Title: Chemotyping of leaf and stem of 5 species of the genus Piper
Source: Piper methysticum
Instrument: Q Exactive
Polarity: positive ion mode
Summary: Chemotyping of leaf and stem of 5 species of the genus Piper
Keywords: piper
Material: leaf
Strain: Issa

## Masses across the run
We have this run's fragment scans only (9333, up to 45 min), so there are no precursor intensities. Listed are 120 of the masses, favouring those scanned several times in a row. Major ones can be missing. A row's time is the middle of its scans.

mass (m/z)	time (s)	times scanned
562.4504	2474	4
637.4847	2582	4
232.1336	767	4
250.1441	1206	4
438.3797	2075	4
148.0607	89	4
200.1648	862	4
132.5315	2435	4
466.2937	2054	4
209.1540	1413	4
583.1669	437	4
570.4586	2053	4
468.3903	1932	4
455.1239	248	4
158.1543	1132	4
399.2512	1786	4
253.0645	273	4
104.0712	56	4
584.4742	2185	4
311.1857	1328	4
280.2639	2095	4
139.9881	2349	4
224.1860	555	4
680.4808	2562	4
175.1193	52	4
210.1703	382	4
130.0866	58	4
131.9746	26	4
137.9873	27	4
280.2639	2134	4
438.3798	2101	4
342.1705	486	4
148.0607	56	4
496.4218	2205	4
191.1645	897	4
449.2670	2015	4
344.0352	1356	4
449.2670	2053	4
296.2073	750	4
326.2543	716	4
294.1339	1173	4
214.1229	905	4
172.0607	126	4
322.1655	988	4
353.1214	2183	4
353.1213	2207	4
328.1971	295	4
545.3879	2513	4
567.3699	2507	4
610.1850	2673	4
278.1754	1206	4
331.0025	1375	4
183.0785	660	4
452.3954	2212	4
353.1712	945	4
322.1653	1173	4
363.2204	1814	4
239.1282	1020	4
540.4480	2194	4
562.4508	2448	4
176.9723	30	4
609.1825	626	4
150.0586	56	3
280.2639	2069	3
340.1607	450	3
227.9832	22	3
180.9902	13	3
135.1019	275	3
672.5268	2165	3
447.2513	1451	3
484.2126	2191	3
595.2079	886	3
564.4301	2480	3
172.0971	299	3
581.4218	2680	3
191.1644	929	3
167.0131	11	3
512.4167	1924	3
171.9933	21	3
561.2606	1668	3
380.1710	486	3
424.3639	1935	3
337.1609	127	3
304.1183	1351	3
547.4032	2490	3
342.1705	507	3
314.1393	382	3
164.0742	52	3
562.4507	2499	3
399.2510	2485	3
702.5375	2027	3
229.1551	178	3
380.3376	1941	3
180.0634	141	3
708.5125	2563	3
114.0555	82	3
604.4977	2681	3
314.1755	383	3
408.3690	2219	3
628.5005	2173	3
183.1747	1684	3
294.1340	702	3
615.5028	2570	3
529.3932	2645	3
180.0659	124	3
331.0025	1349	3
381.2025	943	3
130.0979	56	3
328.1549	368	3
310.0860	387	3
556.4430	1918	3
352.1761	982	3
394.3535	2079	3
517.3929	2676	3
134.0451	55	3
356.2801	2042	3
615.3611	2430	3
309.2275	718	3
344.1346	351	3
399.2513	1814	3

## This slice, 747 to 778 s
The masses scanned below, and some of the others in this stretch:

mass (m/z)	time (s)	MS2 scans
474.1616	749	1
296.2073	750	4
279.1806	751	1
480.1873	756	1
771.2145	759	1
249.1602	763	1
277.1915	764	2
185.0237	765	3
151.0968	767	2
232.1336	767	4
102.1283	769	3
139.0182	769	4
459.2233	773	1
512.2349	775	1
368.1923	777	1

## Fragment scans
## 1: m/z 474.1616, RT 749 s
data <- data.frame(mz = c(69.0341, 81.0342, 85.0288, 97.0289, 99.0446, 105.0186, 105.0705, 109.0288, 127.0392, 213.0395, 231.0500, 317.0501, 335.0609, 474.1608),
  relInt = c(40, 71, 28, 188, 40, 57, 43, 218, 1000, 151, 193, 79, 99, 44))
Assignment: Ion formula C20H28NO12+; adduct and structure open. (p = 1.00).
Annotated peaks: m/z 81.0342 C5H5O+; m/z 97.0289 C5H5O2+; m/z 105.0186 C3H5O4+; m/z 105.0705 C8H9+; m/z 109.0288 C6H5O2+; m/z 127.0392 C6H7O3+; m/z 213.0395 C9H9O6+; m/z 231.0500 C9H11O7+; m/z 317.0501 C12H13O10+; m/z 335.0609 C12H15O11+; m/z 474.1608 precursor

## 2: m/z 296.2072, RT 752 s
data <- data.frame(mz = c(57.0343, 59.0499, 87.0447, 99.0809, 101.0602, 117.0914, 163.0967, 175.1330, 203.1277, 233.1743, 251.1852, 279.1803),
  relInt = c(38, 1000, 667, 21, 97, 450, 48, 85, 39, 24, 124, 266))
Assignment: Ion C13H30NO6+, likely [M+NH4]+ of C13H26O6; structure open. (p = 1.00).
Structure candidates for C13H26O6 [M+NH4]+, most likely first: CC(O)COC(C)COC(C)COC(C)COC=O (in silico) (9%); O=COCCCOCCCOCCCOCCCO (in silico) (3%); CC(COC(C)COC(C)COC(C)CO)OC=O (in silico) (3%); something else (85%)
Annotated peaks: m/z 59.0499 C3H7O+; m/z 87.0447 C4H7O2+; m/z 101.0602 C5H9O2+; m/z 117.0914 C6H13O2+; m/z 163.0967 C7H15O4+; m/z 175.1330 C9H19O3+; m/z 251.1852 C12H27O5+ (CH3NO lost); m/z 279.1803 C13H27O6+ (NH3 lost)

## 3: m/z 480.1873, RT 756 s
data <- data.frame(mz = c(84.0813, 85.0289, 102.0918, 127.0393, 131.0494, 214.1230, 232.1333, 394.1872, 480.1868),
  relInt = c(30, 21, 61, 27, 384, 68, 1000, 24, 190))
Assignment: Formula only (level 4): ion C23H30NO10+; adduct uncertain.
Annotated peaks: m/z 131.0494 C9H7O+; m/z 214.1230 C14H16NO+; m/z 232.1333 C14H18NO2+; m/z 480.1868 precursor

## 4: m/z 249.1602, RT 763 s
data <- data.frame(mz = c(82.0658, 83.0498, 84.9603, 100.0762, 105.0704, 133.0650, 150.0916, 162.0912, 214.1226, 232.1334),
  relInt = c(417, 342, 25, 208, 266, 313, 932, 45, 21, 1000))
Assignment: Ion formula C14H21N2O2+; adduct and structure open. (p = 0.96).
Annotated peaks: m/z 82.0658 C5H8N+; m/z 83.0498 C5H7O+; m/z 100.0762 C5H10NO+; m/z 105.0704 C8H9+; m/z 133.0650 C9H9O+; m/z 150.0916 C9H12NO+ (C5H9NO lost); m/z 162.0912 C10H12NO+ (C4H9NO lost); m/z 232.1334 C14H18NO2+ (NH3 lost)

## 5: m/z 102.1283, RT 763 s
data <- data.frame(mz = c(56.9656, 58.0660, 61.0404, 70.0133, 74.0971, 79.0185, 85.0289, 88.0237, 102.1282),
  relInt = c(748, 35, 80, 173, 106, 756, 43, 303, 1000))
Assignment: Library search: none. No confident formula. Neutral losses: C2H4 to 74.0971.

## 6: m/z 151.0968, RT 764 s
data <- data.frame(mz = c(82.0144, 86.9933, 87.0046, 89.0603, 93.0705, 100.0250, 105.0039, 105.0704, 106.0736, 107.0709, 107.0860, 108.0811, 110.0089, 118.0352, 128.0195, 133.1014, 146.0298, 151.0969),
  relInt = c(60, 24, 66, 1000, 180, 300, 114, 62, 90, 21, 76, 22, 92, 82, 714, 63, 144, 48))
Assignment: Likely Triethylene glycol, OCCOCCOCCO (C6H14O4, [M+H]+). Much of the strong signal is not assigned to this ion.

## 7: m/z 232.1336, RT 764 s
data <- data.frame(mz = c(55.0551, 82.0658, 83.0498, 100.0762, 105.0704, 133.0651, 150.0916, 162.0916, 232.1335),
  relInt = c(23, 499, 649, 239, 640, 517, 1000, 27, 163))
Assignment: Ion C14H18NO2+, likely [M+H]+ of C14H17NO2; structure open. (p = 0.72).
Annotated peaks: m/z 82.0658 C5H8N+; m/z 83.0498 C5H7O+; m/z 100.0762 C5H10NO+; m/z 105.0704 C8H9+; m/z 133.0651 C9H9O+ (C5H9NO lost); m/z 150.0916 C9H12NO+ (C5H6O lost); m/z 232.1335 precursor

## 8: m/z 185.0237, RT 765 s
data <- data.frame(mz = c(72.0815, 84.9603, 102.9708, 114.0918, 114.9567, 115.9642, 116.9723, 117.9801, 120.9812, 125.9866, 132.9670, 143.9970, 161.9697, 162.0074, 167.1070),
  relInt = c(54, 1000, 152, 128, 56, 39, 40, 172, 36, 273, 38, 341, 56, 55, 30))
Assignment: Likely inorganic or metal-containing ion. (p = 0.80)

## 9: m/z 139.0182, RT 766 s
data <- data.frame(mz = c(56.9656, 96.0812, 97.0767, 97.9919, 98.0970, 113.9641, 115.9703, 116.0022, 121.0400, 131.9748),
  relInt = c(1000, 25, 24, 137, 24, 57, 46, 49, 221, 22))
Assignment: Probably not a sample metabolite as such: calcium adduct ion, CaC4H7N2O+. (p = 0.92)

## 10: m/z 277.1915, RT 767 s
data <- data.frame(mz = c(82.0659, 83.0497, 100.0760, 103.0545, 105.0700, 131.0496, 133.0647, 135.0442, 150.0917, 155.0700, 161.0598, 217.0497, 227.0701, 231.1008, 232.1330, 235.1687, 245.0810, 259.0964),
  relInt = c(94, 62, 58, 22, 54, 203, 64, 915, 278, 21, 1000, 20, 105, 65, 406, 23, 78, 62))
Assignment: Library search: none. Ranked ion formulas (unconfirmed): C16H25N2O2+, score 0.64. The first would be C16H24N2O2 as [M+H]+. Under C16H25N2O2+: fragments: 232.1330 C14H18NO2+, 161.0598 C10H9O2+, 150.0917 C9H12NO+, 135.0442 C8H7O2+, 133.0647 C9H9O+, 131.0496 C9H7O+, 105.0700 C8H9+, 100.0760 C5H10NO+, 83.0497 C5H7O+, 82.0659 C5H8N+. Neutral losses: C2H7N to 232.1330.

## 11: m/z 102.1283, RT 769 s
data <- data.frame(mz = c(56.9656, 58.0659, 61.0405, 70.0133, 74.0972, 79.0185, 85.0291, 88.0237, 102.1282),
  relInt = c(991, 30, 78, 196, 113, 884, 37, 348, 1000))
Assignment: Best ion formula, uncertain: C6H16N+. The call may need more than this one scan. Much of the strong signal is not assigned to this ion.

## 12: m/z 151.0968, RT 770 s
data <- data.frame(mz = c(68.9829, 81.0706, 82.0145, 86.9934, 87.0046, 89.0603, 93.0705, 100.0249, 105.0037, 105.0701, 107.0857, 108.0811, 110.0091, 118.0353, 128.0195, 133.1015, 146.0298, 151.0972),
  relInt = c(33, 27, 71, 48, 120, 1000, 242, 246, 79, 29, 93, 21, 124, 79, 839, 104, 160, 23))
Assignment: Likely Triethylene glycol, OCCOCCOCCO (C6H14O4, [M+H]+). Much of the strong signal is not assigned to this ion.

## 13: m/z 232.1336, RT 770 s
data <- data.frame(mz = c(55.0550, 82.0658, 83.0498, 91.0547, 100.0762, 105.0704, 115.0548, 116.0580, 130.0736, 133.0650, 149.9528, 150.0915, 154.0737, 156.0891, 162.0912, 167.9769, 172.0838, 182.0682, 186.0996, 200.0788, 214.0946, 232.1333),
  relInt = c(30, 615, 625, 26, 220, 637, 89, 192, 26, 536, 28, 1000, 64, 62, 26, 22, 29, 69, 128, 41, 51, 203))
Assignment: Ion C14H18NO2+, likely [M+H]+ of C14H17NO2; structure open. (p = 0.73).
Annotated peaks: m/z 82.0658 C5H8N+; m/z 83.0498 C5H7O+; m/z 100.0762 C5H10NO+; m/z 105.0704 C8H9+; m/z 115.0548 C9H7+; m/z 133.0650 C9H9O+ (C5H9NO lost); m/z 150.0915 C9H12NO+ (C5H6O lost); m/z 232.1333 precursor

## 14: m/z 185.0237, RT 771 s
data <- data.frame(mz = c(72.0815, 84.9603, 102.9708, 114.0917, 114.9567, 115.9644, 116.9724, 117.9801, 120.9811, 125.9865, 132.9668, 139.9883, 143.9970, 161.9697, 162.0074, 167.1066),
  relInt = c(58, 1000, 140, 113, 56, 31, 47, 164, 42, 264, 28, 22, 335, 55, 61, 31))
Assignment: Likely inorganic or metal-containing ion. (p = 0.80)

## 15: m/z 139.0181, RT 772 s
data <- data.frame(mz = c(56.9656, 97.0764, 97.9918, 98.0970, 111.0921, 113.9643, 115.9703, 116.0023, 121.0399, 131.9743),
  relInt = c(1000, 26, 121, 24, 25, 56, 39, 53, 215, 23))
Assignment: Probably not a sample metabolite as such: calcium adduct ion, CaC4H7N2O+. (p = 0.92)

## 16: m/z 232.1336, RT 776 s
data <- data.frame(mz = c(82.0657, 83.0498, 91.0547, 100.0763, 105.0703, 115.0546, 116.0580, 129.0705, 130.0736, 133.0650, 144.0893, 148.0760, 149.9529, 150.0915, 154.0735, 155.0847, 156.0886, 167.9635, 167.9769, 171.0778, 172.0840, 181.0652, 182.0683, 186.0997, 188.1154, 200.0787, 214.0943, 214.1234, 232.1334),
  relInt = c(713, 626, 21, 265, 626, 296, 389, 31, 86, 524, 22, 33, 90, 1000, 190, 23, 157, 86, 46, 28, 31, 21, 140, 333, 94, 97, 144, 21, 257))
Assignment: Ion C14H18NO2+, likely [M+H]+ of C14H17NO2; structure open. (p = 0.73).
Annotated peaks: m/z 82.0657 C5H8N+; m/z 83.0498 C5H7O+; m/z 100.0763 C5H10NO+; m/z 105.0703 C8H9+; m/z 115.0546 C9H7+; m/z 133.0650 C9H9O+ (C5H9NO lost); m/z 150.0915 C9H12NO+ (C5H6O lost); m/z 232.1334 precursor

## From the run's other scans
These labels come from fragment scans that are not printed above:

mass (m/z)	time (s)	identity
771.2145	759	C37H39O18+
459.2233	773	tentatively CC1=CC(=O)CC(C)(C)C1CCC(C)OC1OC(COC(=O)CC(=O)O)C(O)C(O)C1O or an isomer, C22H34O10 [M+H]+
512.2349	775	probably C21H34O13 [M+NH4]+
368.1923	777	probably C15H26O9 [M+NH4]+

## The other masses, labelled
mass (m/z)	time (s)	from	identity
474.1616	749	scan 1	C20H28NO12+
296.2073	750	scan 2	probably C13H26O6 [M+NH4]+
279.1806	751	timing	probably [M+H]+ of the molecule that gives 296.2073 (C13H26O6)
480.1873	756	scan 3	C23H30NO10+
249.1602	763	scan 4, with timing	probably [M+NH4]+ of the molecule that gives 232.1336 (C14H17NO2)
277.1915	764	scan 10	unknown
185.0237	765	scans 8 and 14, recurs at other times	probably an inorganic or metal-containing ion (perhaps background, or a peak's tail)
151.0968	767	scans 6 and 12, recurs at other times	likely Triethylene glycol, C6H14O4 [M+H]+ (the spectrum may be mixed), usually a lab contaminant (perhaps background, or a peak's tail)
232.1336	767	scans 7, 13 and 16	probably C14H17NO2 [M+H]+
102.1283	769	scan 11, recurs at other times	tentatively C6H16N+ (the spectrum may be mixed) (perhaps background, or a peak's tail)
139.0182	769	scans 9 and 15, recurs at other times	probably a calcium adduct ion (perhaps background, or a peak's tail)

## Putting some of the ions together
- At 750 s, 2 masses probably come from one molecule, C13H26O6: 296.2073 [M+NH4]+ and 279.1806 [M+H]+.
- At 767 s, 2 masses probably come from one molecule, C14H17NO2: 232.1336 [M+H]+ and 249.1602 [M+NH4]+.